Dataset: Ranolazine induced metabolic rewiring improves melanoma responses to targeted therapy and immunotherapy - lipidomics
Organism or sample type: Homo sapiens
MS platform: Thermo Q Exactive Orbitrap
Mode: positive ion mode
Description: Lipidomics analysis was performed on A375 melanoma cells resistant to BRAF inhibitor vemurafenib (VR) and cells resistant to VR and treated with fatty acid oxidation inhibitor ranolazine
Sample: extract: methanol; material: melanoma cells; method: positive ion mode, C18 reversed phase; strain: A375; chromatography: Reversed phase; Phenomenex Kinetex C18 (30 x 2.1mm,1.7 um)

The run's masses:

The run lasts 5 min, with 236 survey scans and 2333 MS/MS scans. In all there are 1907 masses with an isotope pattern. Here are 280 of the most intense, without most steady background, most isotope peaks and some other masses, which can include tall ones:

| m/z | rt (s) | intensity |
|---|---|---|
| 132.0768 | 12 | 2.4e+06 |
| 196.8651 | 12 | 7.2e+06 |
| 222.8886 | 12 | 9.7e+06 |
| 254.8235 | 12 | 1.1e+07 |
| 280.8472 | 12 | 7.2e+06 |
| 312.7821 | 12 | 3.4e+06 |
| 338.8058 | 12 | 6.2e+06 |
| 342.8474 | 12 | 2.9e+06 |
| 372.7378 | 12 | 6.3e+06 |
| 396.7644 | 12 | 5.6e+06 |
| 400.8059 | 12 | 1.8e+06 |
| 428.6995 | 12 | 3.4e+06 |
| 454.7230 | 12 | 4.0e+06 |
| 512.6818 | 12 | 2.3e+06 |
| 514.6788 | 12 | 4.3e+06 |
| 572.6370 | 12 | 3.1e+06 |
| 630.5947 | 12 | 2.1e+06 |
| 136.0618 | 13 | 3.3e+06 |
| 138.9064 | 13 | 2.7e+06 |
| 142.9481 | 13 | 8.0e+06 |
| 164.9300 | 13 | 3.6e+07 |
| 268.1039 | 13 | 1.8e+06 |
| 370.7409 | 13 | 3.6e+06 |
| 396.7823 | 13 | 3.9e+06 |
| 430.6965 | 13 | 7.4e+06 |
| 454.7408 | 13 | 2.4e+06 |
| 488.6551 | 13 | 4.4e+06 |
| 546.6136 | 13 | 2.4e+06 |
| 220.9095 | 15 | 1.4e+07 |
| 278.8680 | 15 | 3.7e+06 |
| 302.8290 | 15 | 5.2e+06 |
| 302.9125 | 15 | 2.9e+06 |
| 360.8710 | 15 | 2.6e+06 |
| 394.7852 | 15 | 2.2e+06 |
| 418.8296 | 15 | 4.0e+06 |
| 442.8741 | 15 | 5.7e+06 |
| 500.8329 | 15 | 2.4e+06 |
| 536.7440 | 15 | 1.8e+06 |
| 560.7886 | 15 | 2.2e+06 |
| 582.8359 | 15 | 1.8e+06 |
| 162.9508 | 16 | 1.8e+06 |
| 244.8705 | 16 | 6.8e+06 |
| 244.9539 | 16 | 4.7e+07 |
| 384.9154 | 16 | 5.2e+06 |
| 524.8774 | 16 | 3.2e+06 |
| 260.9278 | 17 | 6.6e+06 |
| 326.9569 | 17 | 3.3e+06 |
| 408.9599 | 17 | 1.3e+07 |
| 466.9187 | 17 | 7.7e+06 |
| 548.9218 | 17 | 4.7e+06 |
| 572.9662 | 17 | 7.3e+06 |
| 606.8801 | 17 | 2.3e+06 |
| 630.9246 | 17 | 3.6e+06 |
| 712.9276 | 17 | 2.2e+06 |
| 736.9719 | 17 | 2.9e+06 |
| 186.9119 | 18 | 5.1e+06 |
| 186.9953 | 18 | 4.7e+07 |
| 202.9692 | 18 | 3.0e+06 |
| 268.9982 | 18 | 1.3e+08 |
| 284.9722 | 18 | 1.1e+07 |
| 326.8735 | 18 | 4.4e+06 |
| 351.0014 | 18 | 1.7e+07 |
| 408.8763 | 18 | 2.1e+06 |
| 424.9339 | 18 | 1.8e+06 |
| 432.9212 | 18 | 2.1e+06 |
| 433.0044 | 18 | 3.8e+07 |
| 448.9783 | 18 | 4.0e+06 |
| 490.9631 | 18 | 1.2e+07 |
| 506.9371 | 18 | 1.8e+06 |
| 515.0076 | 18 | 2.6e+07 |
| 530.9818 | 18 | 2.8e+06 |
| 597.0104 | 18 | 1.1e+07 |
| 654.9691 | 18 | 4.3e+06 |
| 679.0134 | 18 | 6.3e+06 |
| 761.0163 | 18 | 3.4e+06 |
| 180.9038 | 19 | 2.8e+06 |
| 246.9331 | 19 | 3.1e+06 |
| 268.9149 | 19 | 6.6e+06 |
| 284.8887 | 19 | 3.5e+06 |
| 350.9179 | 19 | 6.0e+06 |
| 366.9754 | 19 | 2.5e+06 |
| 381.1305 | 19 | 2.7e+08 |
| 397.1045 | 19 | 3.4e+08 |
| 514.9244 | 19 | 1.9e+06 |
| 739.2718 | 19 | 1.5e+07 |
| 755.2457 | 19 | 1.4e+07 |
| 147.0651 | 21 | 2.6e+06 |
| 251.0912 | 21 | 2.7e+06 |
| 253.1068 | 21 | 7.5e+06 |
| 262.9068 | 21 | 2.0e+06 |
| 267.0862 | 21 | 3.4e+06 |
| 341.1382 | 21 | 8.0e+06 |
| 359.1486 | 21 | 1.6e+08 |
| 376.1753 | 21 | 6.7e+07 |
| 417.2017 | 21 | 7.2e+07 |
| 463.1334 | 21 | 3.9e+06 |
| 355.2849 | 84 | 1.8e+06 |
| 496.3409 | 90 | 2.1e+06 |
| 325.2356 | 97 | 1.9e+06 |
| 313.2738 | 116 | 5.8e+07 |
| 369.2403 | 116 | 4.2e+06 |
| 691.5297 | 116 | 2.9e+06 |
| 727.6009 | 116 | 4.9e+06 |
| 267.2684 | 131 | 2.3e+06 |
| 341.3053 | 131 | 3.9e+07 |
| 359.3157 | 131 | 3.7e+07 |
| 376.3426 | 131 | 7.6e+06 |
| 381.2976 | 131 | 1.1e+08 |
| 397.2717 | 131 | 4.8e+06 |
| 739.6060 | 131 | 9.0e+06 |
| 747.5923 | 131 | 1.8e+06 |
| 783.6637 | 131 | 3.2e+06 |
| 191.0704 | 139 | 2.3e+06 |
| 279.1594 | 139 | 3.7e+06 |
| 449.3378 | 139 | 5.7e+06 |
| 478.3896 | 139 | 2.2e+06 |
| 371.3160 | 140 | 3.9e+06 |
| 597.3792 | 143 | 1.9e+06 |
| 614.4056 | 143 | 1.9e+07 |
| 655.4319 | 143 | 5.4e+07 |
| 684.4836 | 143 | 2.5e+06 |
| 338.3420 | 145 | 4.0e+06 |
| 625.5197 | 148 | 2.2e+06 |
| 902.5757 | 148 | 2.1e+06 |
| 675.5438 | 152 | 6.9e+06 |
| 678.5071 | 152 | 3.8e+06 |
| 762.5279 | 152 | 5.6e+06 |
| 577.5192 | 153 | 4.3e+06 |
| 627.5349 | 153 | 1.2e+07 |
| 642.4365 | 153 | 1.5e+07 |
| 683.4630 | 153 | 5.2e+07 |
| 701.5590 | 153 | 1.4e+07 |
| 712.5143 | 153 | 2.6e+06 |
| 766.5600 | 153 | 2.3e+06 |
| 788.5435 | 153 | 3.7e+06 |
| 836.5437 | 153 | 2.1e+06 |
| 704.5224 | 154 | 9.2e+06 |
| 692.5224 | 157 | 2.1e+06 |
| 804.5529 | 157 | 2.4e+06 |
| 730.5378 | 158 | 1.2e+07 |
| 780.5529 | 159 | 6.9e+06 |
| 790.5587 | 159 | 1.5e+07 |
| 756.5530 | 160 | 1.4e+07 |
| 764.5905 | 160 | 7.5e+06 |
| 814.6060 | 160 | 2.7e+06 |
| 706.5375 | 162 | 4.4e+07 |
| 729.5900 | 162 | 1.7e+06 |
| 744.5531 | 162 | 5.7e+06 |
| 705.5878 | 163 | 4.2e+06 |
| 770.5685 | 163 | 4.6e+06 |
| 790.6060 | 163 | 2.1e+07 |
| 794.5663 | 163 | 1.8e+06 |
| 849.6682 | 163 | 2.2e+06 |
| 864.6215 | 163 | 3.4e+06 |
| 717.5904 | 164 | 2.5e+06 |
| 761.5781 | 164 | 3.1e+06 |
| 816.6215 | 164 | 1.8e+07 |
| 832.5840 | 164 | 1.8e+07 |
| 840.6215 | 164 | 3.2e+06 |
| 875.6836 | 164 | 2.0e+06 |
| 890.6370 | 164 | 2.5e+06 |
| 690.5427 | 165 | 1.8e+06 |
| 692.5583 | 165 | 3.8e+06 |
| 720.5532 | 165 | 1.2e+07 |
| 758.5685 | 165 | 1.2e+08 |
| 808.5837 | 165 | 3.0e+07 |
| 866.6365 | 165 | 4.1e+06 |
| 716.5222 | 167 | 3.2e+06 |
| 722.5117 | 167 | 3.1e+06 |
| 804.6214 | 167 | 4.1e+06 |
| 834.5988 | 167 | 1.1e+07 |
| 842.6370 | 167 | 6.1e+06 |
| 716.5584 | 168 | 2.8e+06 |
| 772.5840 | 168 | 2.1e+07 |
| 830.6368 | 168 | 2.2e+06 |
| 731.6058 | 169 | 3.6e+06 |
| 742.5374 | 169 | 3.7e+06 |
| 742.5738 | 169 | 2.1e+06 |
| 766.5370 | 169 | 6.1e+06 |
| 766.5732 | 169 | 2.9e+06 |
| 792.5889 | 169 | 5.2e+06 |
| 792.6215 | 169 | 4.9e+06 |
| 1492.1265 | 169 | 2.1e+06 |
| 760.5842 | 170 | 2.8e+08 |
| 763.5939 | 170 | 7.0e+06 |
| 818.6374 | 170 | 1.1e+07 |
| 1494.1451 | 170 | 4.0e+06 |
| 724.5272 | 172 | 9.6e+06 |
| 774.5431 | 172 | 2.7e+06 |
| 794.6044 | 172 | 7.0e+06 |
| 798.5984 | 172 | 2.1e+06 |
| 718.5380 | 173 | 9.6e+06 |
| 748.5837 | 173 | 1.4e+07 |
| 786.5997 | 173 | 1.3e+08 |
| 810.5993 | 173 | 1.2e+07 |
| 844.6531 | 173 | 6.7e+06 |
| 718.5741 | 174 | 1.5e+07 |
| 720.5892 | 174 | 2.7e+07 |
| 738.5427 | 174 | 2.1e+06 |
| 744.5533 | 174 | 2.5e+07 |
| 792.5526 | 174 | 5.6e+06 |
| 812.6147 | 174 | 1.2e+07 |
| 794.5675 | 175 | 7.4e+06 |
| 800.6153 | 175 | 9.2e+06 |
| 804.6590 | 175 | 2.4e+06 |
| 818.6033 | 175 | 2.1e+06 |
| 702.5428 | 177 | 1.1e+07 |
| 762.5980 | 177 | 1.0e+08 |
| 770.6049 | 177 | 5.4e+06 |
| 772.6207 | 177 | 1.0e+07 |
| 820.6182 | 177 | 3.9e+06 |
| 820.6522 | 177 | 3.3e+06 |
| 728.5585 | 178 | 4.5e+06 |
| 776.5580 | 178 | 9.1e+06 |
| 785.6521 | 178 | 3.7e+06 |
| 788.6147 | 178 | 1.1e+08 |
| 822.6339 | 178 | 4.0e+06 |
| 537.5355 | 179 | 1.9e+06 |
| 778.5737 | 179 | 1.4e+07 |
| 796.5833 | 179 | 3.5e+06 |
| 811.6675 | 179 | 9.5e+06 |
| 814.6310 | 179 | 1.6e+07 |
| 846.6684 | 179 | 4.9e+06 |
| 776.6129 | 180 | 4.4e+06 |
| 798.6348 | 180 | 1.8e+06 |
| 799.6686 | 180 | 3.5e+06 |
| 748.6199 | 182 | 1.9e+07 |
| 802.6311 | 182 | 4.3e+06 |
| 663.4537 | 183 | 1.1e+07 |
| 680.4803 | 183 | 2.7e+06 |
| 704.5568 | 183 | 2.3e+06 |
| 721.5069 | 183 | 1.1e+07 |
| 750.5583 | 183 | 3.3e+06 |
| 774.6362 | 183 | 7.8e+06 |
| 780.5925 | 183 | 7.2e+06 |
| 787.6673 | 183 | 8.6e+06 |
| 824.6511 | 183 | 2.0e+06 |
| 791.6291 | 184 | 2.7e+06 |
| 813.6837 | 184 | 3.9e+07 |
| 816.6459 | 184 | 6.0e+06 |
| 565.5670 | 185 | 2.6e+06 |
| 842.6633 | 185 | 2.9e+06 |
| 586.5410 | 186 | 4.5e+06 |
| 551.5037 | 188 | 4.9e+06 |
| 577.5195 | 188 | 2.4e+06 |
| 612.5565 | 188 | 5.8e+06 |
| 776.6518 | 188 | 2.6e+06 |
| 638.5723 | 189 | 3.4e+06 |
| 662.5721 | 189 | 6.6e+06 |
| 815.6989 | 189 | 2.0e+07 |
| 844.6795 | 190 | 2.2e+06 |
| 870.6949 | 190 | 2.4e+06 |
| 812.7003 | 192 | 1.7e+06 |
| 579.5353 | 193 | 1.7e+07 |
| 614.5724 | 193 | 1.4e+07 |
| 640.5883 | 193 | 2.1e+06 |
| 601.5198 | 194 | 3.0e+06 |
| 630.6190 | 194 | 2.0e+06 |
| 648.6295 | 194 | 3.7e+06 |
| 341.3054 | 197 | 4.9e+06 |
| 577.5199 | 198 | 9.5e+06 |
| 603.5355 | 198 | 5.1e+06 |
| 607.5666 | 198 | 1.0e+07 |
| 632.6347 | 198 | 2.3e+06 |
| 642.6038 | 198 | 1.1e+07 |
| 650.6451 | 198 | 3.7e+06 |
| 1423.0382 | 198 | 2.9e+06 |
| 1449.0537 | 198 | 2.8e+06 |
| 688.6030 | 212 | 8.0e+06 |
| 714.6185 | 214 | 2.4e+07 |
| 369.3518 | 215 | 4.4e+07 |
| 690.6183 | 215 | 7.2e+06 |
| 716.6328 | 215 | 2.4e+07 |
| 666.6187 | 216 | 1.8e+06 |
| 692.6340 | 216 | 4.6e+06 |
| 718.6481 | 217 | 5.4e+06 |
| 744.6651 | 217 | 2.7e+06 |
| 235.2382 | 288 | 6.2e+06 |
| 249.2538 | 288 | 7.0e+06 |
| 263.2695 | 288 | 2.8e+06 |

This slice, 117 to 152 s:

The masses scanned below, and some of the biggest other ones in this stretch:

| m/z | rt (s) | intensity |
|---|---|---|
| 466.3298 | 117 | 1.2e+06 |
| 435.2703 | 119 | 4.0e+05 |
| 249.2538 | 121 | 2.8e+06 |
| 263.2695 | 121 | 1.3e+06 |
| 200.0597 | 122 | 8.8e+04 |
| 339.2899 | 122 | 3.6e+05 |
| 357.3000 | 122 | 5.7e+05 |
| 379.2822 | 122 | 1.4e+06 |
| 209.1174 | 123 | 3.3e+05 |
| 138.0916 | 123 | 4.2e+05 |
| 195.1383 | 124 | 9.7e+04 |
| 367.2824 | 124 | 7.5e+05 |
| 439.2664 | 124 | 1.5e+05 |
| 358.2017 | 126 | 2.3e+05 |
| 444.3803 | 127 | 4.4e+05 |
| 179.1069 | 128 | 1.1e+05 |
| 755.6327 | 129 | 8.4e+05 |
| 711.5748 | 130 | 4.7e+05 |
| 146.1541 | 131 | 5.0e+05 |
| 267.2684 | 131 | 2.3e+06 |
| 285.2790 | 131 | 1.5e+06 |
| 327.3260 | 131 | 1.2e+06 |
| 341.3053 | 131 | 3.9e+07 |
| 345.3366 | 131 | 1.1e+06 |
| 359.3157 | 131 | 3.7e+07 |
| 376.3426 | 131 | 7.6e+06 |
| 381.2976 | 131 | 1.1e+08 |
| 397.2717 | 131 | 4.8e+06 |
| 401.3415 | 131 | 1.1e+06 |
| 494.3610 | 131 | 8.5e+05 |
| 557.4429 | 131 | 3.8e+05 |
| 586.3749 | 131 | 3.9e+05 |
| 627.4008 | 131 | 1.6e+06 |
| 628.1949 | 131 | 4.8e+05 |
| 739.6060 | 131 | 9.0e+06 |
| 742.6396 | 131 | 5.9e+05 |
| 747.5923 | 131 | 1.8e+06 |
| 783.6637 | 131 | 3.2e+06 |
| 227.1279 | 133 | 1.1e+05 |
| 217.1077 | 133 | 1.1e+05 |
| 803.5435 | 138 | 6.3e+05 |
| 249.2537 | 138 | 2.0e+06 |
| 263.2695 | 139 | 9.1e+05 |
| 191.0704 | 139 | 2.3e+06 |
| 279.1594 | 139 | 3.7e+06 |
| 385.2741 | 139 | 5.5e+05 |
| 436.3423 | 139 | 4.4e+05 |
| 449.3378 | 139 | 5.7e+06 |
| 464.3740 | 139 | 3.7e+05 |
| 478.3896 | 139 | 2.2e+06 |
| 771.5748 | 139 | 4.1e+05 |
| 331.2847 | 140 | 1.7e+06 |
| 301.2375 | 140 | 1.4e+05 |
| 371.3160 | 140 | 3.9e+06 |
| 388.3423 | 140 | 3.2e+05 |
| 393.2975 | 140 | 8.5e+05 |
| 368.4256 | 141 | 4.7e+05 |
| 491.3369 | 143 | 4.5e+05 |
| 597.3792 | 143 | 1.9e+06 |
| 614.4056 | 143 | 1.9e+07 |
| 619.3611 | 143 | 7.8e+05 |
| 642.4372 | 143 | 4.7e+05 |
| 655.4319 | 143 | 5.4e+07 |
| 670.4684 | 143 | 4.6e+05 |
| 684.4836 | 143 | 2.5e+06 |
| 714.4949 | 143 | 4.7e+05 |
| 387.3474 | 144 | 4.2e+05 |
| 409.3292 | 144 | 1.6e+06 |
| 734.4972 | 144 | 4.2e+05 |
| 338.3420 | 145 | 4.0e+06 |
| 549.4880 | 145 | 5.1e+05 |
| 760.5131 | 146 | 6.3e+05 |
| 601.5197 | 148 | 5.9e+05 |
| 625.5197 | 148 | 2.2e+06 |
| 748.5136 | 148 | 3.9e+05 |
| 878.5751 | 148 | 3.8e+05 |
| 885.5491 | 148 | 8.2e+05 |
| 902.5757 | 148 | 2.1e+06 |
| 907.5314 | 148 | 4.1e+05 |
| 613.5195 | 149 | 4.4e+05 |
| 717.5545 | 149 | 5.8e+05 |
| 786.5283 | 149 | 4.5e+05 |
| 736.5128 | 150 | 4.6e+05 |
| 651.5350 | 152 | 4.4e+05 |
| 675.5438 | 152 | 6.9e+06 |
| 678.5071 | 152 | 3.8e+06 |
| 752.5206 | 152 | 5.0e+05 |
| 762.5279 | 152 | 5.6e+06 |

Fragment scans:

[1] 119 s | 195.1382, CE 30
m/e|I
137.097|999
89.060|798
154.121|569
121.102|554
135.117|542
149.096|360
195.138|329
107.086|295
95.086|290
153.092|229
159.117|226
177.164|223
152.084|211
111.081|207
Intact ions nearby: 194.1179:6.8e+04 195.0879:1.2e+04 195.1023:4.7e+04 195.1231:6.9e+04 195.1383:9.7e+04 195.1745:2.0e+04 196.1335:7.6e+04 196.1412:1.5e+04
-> C12H19O2+; most likely C12H18O2 as [M+H]+. No structure assigned.
Annotated peaks: 195.138: precursor; 159.117: C12H15+ (loss of 2 H2O); 153.092: C9H13O2+ (loss of C3H6); 152.084: C9H12O2+•; 149.096: C10H13O+ (loss of C2H6O); 137.097: C9H13O+ (loss of C3H6O); 135.117: C10H15+ (loss of C2H4O2); 121.102: C9H13+ (loss of C3H6O2); 111.081: C7H11O+ (loss of C5H8O); 107.086: C8H11+ (loss of C4H8O2); 95.086: C7H11+

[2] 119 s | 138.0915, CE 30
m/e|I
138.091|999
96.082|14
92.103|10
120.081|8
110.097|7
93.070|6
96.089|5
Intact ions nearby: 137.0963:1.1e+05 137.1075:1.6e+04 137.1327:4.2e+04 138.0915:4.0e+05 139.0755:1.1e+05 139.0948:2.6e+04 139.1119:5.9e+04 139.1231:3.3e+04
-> The ion is C8H12NO+.
Annotated peaks: 138.091: precursor; 120.081: C8H10N+ (loss of H2O); 110.097: C7H12N+ (loss of CO); 96.082: C6H10N+ (loss of C2H2O); 93.070: C7H9+ (loss of CH3NO)

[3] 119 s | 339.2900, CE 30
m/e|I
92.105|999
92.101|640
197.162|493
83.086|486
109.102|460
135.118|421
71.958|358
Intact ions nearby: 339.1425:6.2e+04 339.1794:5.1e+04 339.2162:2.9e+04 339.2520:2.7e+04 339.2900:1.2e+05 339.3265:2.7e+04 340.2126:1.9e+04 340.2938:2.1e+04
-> The ion is C21H39O3+. This scan alone may not settle the call. Much of the strong signal is not assigned to this ion. The spectrum may be mixed.

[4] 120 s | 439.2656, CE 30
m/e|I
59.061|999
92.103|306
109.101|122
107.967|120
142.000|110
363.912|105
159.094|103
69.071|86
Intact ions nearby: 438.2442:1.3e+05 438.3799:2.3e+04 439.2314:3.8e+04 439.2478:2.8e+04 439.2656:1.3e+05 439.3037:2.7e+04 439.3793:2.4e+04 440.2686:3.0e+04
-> Low-mass fragments fit 109.101 C8H13+, 59.061 C2H7N2+. The spectrum may be mixed.

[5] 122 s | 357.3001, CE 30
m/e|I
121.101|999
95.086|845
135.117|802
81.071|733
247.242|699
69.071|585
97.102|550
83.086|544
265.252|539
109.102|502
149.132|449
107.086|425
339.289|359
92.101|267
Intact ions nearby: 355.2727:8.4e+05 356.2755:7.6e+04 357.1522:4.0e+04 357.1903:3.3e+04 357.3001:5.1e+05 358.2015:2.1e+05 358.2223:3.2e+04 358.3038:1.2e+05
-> [M+H]+ of MG 18:1, C21H40O4.
Annotated peaks: 135.117: C10H15+; 121.101: C9H13+; 109.102: C8H13+; 107.086: C8H11+; 97.102: C7H13+; 95.086: C7H11+; 83.086: C6H11+; 81.071: C6H9+; 69.071: C5H9+

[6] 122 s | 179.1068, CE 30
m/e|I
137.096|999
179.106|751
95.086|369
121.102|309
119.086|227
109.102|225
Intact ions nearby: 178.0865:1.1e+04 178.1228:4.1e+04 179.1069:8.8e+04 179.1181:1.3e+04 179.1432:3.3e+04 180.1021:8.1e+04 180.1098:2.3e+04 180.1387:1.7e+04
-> C11H15O2+; most likely C11H14O2 as [M+H]+. No structure assigned.
Annotated peaks: 179.106: precursor; 137.096: C9H13O+ (loss of C2H2O); 121.102: C9H13+ (loss of C2H2O2); 119.086: C9H11+ (loss of C2H4O2); 109.102: C8H13+ (loss of C3H2O2); 95.086: C7H11+ (loss of C4H4O2)

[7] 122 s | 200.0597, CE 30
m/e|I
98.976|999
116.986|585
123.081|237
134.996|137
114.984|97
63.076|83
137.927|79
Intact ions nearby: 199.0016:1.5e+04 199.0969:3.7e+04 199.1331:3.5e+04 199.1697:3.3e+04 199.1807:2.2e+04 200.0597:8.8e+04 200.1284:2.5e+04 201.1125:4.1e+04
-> Likely calcium adduct ion: CaC7H14NO3+. The spectrum may be mixed.

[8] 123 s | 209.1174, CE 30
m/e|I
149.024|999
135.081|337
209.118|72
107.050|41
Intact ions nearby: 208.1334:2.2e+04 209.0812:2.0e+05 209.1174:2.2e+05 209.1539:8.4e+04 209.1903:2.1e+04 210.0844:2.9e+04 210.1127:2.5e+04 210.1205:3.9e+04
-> The ion is C12H17O3+. Much of the strong signal is not assigned to this ion. The spectrum may be mixed.

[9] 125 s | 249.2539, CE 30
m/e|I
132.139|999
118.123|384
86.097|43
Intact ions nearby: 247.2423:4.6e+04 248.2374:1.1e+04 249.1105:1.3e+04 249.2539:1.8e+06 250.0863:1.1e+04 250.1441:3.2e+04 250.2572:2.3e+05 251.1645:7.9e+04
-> Low-mass fragments fit 132.139 C7H18NO+, 118.123 C6H16NO+.

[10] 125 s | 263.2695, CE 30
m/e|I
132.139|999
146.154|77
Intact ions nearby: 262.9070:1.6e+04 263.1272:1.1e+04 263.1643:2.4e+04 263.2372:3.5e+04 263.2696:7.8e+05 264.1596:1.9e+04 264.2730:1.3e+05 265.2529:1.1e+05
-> Possibly a dimer of the ion at 132.139. Low-mass fragments fit 146.154 C8H20NO+, 132.139 C7H18NO+.

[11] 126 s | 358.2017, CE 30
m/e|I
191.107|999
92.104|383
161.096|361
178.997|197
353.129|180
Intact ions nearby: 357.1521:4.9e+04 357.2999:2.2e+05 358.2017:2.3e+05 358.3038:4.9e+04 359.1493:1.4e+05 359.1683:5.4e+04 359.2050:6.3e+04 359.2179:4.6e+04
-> The ion is C21H28NO4+. This scan alone may not settle the call.

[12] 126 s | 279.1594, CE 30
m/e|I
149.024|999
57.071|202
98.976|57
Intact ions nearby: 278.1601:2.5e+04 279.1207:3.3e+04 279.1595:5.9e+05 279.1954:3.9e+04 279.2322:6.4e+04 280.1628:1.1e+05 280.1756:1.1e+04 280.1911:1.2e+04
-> Tentatively MEHP, CCCCC(CC)COC(=O)c1ccccc1C(=O)O (C16H22O4, [M+H]+). Class: Benzene and substituted derivatives.
Possible structures for C16H22O4 [M+H]+ (probability): MEHP, CCCCC(CC)COC(=O)c1ccccc1C(=O)O: 0.54; Dibutyl phthalate, CCCCOC(=O)c1ccccc1C(=O)OCCCC: 0.08; Octyl hydrogen phthalate, CCCCCCCCOC(=O)c1ccccc1C(=O)O: 0.06; Diisobutyl phthalate, CC(C)COC(=O)c1ccccc1C(=O)OCC(C)C: 0.04; something else: 0.28
Annotated peaks: 149.024: C8H5O3+; 57.071: C4H9+

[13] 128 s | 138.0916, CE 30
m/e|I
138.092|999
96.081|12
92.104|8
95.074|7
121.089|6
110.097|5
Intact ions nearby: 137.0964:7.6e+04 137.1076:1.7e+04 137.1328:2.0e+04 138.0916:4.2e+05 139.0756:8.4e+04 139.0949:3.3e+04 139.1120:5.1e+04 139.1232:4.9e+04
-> The ion is C8H12NO+.
Annotated peaks: 138.092: precursor; 121.089: C8H11N+•; 110.097: C7H12N+ (loss of CO); 96.081: C6H10N+ (loss of C2H2O)

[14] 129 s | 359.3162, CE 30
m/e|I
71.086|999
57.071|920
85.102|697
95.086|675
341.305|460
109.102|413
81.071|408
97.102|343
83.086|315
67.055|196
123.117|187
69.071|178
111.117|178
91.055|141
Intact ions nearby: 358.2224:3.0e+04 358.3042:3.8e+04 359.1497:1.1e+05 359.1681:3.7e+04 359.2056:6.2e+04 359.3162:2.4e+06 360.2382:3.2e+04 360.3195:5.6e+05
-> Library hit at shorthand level: MG 18:0 | C21H42O4 | [M+H]+. Compound class: monoacylglycerol.
Annotated peaks: 123.117: C9H15+; 111.117: C8H15+; 109.102: C8H13+; 97.102: C7H13+; 95.086: C7H11+; 85.102: C6H13+; 83.086: C6H11+; 81.071: C6H9+; 71.086: C5H11+; 69.071: C5H9+; 67.055: C5H7+; 57.071: C4H9+

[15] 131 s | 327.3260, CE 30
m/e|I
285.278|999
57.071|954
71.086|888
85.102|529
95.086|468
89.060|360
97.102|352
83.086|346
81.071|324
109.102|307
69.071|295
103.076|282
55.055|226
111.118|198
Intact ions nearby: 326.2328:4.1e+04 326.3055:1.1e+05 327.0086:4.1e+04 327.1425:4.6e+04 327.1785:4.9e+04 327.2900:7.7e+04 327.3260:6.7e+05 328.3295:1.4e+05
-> C21H43O2+; most likely C21H42O2 as [M+H]+. No structure assigned. Class: Fatty Acyls.
Annotated peaks: 111.118: C8H15+; 109.102: C8H13+; 103.076: C5H11O2+; 97.102: C7H13+; 95.086: C7H11+; 85.102: C6H13+; 83.086: C6H11+; 81.071: C6H9+; 71.086: C5H11+; 69.071: C5H9+; 57.071: C4H9+; 55.055: C4H7+

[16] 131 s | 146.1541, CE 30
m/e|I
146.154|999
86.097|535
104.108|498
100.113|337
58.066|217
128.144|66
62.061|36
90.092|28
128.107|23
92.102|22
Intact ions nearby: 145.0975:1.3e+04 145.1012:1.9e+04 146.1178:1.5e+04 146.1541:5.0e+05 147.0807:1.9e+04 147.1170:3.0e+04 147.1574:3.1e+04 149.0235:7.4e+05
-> C8H20NO+; most likely C8H19NO as [M+H]+. No structure assigned. Class: Organonitrogen compounds.
Possible structures for C8H19NO [M+H]+ (probability): N-ethyl-N-propylpropan-1-amine oxide, CCC[N+]([O-])(CC)CCC: 0.31; CCCC[N+](C)([O-])CCC (in silico): 0.06; something else: 0.63
Annotated peaks: 146.154: precursor; 128.144: C8H18N+ (loss of H2O); 104.108: C5H14NO+ (loss of C3H6); 100.113: C6H14N+ (loss of C2H6O); 90.092: C4H12NO+ (loss of C4H8); 86.097: C5H12N+ (loss of C3H8O); 62.061: C2H8NO+ (loss of C6H12); 58.066: C3H8N+ (loss of C5H12O)

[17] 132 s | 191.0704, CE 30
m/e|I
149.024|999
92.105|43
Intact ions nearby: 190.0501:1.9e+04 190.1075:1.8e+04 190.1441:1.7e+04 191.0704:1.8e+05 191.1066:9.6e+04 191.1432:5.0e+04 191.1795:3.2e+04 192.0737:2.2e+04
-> The ion is C11H11O3+.
Possible structures for C11H12O4 [M+H-H2O]+ (probability): 2-propoxycarbonylbenzoic acid, CCCOC(=O)c1ccccc1C(=O)O: 0.19; something else: 0.81
Annotated peaks: 149.024: C8H5O3+ (loss of C3H6)

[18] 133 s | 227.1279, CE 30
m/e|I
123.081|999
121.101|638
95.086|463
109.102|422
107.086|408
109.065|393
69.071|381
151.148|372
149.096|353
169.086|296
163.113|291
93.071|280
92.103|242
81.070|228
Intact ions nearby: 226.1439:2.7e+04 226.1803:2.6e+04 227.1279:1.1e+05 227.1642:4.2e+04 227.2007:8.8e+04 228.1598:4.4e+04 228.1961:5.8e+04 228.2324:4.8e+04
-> C12H19O4+; most likely C12H18O4 as [M+H]+. No structure assigned.
Possible structures for C12H18O4 [M+H]+ (probability): bis(prop-2-enyl) hexanedioate, C=CCOC(=O)CCCCC(=O)OCC=C: 0.26; [(2E,6E)-8-acetyloxyocta-2,6-dienyl] acetate, CC(=O)OCC=CCCC=CCOC(C)=O: 0.06; bis(prop-2-enyl) 2-methylpentanedioate, C=CCOC(=O)CCC(C)C(=O)OCC=C: 0.05; 5-oxo-3,3-bis(2-oxopropyl)hexanal, CC(=O)CC(CC=O)(CC(C)=O)CC(C)=O: 0.03; something else: 0.60
Annotated peaks: 163.113: C11H15O+ (loss of CH2O2 + H2O); 149.096: C10H13O+ (loss of C2H6O3); 123.081: C8H11O+; 121.101: C9H13+; 109.102: C8H13+; 109.065: C7H9O+; 107.086: C8H11+; 95.086: C7H11+; 93.071: C7H9+; 81.070: C6H9+; 69.071: C5H9+

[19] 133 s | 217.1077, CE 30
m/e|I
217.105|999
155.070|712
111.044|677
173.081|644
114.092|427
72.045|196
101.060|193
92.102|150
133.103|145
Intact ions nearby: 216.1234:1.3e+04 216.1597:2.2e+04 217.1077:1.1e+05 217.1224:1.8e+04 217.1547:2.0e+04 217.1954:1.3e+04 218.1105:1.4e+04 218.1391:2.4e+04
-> Low-mass fragments fit 133.103 C10H13+, 111.044 C6H7O2+, 101.060 C5H9O2+, 72.045 C3H6NO+.

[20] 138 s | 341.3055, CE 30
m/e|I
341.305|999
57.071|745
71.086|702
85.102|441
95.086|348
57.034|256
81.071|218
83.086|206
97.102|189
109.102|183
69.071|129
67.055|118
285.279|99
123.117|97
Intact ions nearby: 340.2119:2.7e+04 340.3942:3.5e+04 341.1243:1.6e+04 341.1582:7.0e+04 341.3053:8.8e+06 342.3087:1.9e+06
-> Elutes with scan 14, and the two masses fit one molecule, C21H42O4, as [M+H]+ there and [M+H-H2O]+ here. That would make the ion C21H41O3+.
Annotated peaks: 341.305: precursor; 123.117: C9H15+; 109.102: C8H13+; 97.102: C7H13+; 95.086: C7H11+; 85.102: C6H13+; 83.086: C6H11+; 81.071: C6H9+; 71.086: C5H11+; 69.071: C5H9+; 67.055: C5H7+; 57.071: C4H9+; 57.034: C3H5O+

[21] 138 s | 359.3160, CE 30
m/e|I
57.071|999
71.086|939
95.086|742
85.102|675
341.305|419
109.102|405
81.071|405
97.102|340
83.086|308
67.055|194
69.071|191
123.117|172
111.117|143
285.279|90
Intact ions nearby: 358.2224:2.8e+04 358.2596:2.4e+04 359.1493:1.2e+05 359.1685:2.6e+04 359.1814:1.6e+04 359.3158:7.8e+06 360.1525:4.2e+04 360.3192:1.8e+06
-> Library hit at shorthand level: MG 18:0 | C21H42O4 | [M+H]+. Compound class: monoacylglycerol.
Annotated peaks: 123.117: C9H15+; 111.117: C8H15+; 109.102: C8H13+; 97.102: C7H13+; 95.086: C7H11+; 85.102: C6H13+; 83.086: C6H11+; 81.071: C6H9+; 71.086: C5H11+; 69.071: C5H9+; 67.055: C5H7+; 57.071: C4H9+

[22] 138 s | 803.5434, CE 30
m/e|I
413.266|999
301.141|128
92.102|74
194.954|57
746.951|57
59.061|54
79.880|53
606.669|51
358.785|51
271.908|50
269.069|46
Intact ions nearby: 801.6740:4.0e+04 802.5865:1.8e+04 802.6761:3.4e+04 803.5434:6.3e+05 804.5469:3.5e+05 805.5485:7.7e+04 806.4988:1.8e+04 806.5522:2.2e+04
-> Best ion formula, uncertain: C48H76NaO8+.

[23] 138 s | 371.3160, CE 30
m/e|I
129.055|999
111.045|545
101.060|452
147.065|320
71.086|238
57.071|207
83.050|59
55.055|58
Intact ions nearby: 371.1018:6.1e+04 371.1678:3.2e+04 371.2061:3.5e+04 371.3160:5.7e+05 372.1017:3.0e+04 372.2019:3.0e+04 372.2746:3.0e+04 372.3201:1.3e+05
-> Di(2-ethylhexyl) adipate, C22H42O4, [M+H]+, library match (level 2). SMILES CCCCC(CC)COC(=O)CCCCC(=O)OCC(CC)CCCC. Belongs to Fatty Acyls.
Annotated peaks: 147.065: C6H11O4+; 129.055: C6H9O3+; 111.045: C6H7O2+; 101.060: C5H9O2+; 83.050: C5H7O+; 71.086: C5H11+; 57.071: C4H9+; 55.055: C4H7+

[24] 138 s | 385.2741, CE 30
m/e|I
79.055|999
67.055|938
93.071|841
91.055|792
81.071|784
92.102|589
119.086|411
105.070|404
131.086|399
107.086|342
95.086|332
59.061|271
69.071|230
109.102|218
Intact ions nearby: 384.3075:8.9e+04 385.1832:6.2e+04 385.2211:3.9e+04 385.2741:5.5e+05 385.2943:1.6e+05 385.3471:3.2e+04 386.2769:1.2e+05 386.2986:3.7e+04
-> The ion is C25H37O3+.
Annotated peaks: 131.086: C10H11+; 119.086: C9H11+; 109.102: C8H13+; 107.086: C8H11+; 105.070: C8H9+; 95.086: C7H11+; 93.071: C7H9+; 91.055: C7H7+; 81.071: C6H9+; 79.055: C6H7+; 69.071: C5H9+; 67.055: C5H7+

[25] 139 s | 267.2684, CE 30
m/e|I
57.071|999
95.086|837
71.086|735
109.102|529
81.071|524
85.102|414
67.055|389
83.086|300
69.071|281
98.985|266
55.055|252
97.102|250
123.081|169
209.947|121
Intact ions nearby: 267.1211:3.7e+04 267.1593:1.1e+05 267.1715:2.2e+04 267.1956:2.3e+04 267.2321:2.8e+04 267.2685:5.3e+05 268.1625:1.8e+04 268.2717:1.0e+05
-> The ion is C18H35O+. Class: Fatty Acyls.
Annotated peaks: 109.102: C8H13+; 97.102: C7H13+; 95.086: C7H11+; 85.102: C6H13+; 83.086: C6H11+; 81.071: C6H9+; 71.086: C5H11+; 69.071: C5H9+; 67.055: C5H7+; 57.071: C4H9+; 55.055: C4H7+

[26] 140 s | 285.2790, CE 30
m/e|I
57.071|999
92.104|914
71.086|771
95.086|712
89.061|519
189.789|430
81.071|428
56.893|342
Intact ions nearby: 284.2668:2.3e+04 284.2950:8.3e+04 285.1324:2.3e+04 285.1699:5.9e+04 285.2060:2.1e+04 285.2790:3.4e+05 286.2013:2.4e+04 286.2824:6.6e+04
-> The ion is C18H37O2+.
Annotated peaks: 95.086: C7H11+; 81.071: C6H9+; 71.086: C5H11+; 57.071: C4H9+

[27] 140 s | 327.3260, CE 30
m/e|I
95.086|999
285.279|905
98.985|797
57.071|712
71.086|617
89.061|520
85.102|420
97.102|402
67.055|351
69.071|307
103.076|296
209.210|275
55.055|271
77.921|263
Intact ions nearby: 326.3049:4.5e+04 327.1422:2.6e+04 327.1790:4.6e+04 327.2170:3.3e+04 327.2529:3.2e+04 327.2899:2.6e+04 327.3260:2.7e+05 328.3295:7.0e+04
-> C21H43O2+; most likely C21H42O2 as [M+H]+. No structure assigned.
Possible structures for C21H42O2 [M+H]+ (probability): propan-2-yl octadecanoate, CCCCCCCCCCCCCCCCCC(=O)OC(C)C: 0.08; propyl octadecanoate, CCCCCCCCCCCCCCCCCC(=O)OCCC: 0.05; something else: 0.87
Annotated peaks: 103.076: C5H11O2+; 97.102: C7H13+; 95.086: C7H11+; 85.102: C6H13+; 71.086: C5H11+; 69.071: C5H9+; 67.055: C5H7+; 57.071: C4H9+; 55.055: C4H7+

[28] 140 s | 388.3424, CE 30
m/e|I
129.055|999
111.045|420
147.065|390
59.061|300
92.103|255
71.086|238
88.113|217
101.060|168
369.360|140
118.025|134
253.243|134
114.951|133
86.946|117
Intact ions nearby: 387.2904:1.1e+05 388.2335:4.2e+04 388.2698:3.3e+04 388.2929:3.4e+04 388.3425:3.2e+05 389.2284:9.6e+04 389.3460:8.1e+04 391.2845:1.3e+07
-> Appears at about the same time as scan 23, and together they fit one molecule, C22H42O4, as [M+H]+ there and [M+NH4]+ here. So this ion is probably C22H46NO4+.
Annotated peaks: 147.065: C6H11O4+; 129.055: C6H9O3+; 111.045: C6H7O2+; 101.060: C5H9O2+; 71.086: C5H11+

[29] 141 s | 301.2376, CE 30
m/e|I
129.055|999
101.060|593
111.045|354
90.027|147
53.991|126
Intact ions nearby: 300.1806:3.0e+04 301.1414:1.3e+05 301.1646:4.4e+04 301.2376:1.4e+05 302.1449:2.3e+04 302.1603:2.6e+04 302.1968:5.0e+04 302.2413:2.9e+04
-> C17H33O4+; most likely C17H32O4 as [M+H]+. No structure assigned. Class: Fatty Acyls. The spectrum may be mixed.
Possible structures for C17H32O4 [M+H]+ (probability): 6-oxo-6-undecoxyhexanoic acid, CCCCCCCCCCCOC(=O)CCCCC(=O)O (in silico): 0.09; 6-O-(3-methylpentyl) 1-O-pentyl hexanedioate, CCCCCOC(=O)CCCCC(=O)OCCC(C)CC: 0.05; 6-O-hexyl 1-O-pentyl hexanedioate, CCCCCCOC(=O)CCCCC(=O)OCCCCC: 0.04; something else: 0.82
Annotated peaks: 129.055: C6H9O3+; 111.045: C6H7O2+; 101.060: C5H9O2+

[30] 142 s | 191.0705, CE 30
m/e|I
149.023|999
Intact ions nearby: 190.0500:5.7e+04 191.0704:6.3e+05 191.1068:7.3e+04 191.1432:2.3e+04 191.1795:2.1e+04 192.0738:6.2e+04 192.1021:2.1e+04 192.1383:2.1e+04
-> The ion is C11H11O3+.
Possible structures for C11H12O4 [M+H-H2O]+ (probability): 2-propoxycarbonylbenzoic acid, CCCOC(=O)c1ccccc1C(=O)O: 0.19; something else: 0.81
Annotated peaks: 149.023: C8H5O3+ (loss of C3H6)

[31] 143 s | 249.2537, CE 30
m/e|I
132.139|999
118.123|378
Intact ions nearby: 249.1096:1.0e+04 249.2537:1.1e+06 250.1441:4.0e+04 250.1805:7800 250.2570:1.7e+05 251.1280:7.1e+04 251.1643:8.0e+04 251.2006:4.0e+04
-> Low-mass fragments fit 132.139 C7H18NO+, 118.123 C6H16NO+.

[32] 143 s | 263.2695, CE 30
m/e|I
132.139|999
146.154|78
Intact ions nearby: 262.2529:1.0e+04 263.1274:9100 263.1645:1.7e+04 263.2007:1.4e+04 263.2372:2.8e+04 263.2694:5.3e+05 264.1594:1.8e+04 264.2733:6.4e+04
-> Best ion formula, uncertain: C14H35N2O2+. This scan alone may not settle the call.
Annotated peaks: 146.154: C8H20NO+; 132.139: C7H18NO+

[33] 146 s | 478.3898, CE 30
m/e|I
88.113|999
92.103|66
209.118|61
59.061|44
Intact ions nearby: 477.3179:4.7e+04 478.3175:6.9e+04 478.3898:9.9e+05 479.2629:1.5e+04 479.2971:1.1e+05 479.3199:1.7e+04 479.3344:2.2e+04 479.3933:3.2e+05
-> Best ion formula, uncertain: C29H52NO4+. Class: Steroids and steroid derivatives.
Annotated peaks: 209.118: C12H17O3+; 88.113: C5H14N+

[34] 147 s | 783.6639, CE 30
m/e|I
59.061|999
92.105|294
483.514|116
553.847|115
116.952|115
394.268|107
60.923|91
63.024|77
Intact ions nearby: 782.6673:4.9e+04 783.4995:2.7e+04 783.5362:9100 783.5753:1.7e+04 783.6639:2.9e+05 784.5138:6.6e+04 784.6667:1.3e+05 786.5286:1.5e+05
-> Low-mass fragments fit 63.024 C5H3+, 59.061 C2H7N2+.

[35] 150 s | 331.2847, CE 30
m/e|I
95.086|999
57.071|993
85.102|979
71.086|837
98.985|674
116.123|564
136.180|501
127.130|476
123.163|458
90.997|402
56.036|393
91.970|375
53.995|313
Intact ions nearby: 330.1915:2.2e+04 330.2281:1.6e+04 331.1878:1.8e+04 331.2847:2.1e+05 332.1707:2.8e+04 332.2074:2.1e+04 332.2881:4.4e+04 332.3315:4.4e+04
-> The ion is C19H39O4+. Much of the strong signal is not assigned to this ion.

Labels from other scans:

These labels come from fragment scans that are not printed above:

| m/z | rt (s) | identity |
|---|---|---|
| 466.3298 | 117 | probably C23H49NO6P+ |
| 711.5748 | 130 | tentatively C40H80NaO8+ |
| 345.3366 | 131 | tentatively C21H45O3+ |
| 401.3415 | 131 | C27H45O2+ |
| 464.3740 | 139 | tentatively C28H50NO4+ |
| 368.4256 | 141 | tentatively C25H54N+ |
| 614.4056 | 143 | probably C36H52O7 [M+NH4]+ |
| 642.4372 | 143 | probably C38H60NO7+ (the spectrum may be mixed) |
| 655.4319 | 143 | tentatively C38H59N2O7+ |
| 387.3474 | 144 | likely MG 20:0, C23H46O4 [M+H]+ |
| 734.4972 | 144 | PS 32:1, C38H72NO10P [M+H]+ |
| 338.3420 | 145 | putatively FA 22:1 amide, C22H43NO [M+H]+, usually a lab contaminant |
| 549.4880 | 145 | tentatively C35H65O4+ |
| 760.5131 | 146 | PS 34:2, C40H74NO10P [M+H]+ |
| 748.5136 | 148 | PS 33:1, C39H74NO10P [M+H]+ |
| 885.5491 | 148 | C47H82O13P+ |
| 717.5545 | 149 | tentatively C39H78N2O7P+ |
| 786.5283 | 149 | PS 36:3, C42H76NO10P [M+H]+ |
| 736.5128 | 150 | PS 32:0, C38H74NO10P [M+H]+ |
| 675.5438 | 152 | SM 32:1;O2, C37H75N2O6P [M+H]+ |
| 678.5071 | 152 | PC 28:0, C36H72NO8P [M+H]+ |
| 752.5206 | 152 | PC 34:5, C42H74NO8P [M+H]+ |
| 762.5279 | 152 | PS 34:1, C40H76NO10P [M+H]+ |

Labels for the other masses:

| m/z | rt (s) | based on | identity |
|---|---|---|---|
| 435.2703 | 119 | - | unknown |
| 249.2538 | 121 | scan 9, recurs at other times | unknown (perhaps background, or a peak's tail) |
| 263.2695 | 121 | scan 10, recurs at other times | unknown (perhaps background, or a peak's tail) |
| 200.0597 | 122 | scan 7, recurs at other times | probably a calcium adduct ion (perhaps background, or a peak's tail) |
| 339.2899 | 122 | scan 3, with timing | probably [M+H-H2O]+ of the molecule that gives 357.3000 (MG 18:1) |
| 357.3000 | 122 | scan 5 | MG 18:1, C21H40O4 [M+H]+ |
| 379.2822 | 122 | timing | probably [M+Na]+ of the molecule that gives 357.3000 (MG 18:1) |
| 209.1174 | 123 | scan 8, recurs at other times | probably C12H17O3+ (the spectrum may be mixed) (perhaps background, or a peak's tail) |
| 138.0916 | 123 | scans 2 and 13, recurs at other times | C8H12NO+ (perhaps background, or a peak's tail) |
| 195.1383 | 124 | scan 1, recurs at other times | probably C12H18O2 [M+H]+ (perhaps background, or a peak's tail) |
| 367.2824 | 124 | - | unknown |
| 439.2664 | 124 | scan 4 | unknown |
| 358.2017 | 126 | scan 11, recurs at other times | probably C21H28NO4+ (perhaps background, or a peak's tail) |
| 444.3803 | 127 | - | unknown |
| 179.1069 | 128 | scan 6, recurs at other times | probably C11H14O2 [M+H]+ (perhaps background, or a peak's tail) |
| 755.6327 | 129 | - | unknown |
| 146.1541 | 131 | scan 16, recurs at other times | probably C8H19NO [M+H]+ (perhaps background, or a peak's tail) |
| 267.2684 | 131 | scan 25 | C18H35O+ |
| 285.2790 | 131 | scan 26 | C18H37O2+ |
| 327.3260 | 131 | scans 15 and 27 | probably C21H42O2 [M+H]+ |
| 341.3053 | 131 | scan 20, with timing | probably [M+H-H2O]+ of the molecule that gives 359.3157 (putatively MG 18:0) |
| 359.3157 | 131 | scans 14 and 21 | putatively MG 18:0, C21H42O4 [M+H]+ |
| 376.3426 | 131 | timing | probably [M+NH4]+ of the molecule that gives 359.3157 (putatively MG 18:0) |
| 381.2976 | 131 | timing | probably [M+Na]+ of the molecule that gives 359.3157 (putatively MG 18:0) |
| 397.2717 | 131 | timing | probably [M+K]+ of the molecule that gives 359.3157 (putatively MG 18:0) |
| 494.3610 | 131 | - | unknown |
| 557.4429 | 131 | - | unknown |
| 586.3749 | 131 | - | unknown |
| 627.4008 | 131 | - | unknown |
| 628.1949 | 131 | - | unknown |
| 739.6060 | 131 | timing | probably [2M+Na]+ of the molecule that gives 359.3157 (putatively MG 18:0) |
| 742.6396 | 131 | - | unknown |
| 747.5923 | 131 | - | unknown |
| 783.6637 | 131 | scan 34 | unknown |
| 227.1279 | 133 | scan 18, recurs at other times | probably C12H18O4 [M+H]+ (perhaps background, or a peak's tail) |
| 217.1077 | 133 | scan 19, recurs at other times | unknown (perhaps background, or a peak's tail) |
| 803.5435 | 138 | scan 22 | tentatively C48H76NaO8+ |
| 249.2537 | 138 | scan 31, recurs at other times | unknown (perhaps background, or a peak's tail) |
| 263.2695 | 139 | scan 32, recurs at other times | tentatively C14H35N2O2+ (perhaps background, or a peak's tail) |
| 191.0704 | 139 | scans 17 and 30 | C11H11O3+ |
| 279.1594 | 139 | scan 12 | tentatively MEHP, C16H22O4 [M+H]+, usually a lab contaminant |
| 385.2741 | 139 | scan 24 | C25H37O3+ |
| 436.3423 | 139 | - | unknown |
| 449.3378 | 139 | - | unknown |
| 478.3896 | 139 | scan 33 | tentatively C29H52NO4+ |
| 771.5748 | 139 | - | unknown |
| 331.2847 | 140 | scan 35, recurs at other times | probably C19H39O4+ (the spectrum may be mixed) (perhaps background, or a peak's tail) |
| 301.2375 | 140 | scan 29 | probably C17H32O4 [M+H]+ (the spectrum may be mixed) |
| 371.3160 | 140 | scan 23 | putatively Di(2-ethylhexyl) adipate, C22H42O4 [M+H]+, usually a lab contaminant |
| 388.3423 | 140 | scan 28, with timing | probably [M+NH4]+ of the molecule that gives 371.3160 (putatively Di(2-ethylhexyl) adipate), usually a lab contaminant |
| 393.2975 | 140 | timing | probably [M+Na]+ of the molecule that gives 371.3160 (putatively Di(2-ethylhexyl) adipate), usually a lab contaminant |
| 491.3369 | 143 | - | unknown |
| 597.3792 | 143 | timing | probably [M+H]+ of the molecule that gives 614.4056 (C36H52O7) |
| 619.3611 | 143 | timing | probably [M+Na]+ of the molecule that gives 614.4056 (C36H52O7) |
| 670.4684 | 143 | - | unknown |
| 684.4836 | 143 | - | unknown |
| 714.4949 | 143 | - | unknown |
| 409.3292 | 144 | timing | probably [M+Na]+ of the molecule that gives 387.3474 (likely MG 20:0) |
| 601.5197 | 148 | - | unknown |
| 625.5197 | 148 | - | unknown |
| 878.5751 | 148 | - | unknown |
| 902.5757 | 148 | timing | probably [M+NH4]+ of the molecule that gives 885.5491 (C47H81O13P) |
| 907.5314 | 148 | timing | probably [M+Na]+ of the molecule that gives 885.5491 (C47H81O13P) |
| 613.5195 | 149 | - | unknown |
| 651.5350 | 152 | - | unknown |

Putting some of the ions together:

- At 122 s, 3 masses probably come from one molecule, MG 18:1 (C21H40O4): 357.3000 [M+H]+, 379.2822 [M+Na]+ and 339.2899 [M+H-H2O]+.
- At 131 s, 6 masses probably come from one molecule, putatively MG 18:0 (C21H42O4): 359.3157 [M+H]+, 381.2976 [M+Na]+, 376.3426 [M+NH4]+, 397.2717 [M+K]+, 341.3053 [M+H-H2O]+ and 739.6060 [2M+Na]+.
- At 140 s, 3 masses probably come from one molecule, putatively Di(2-ethylhexyl) adipate (C22H42O4), usually a lab contaminant: 371.3160 [M+H]+, 393.2975 [M+Na]+ and 388.3423 [M+NH4]+.
- At 143 s, 3 masses probably come from one molecule, C36H52O7: 614.4056 [M+NH4]+, 597.3792 [M+H]+ and 619.3611 [M+Na]+.
- At 144 s, 2 masses probably come from one molecule, likely MG 20:0 (C23H46O4): 387.3474 [M+H]+ and 409.3292 [M+Na]+.
- At 148 s, 3 masses probably come from one molecule, C47H81O13P: 885.5491 [M+H]+, 907.5314 [M+Na]+ and 902.5757 [M+NH4]+.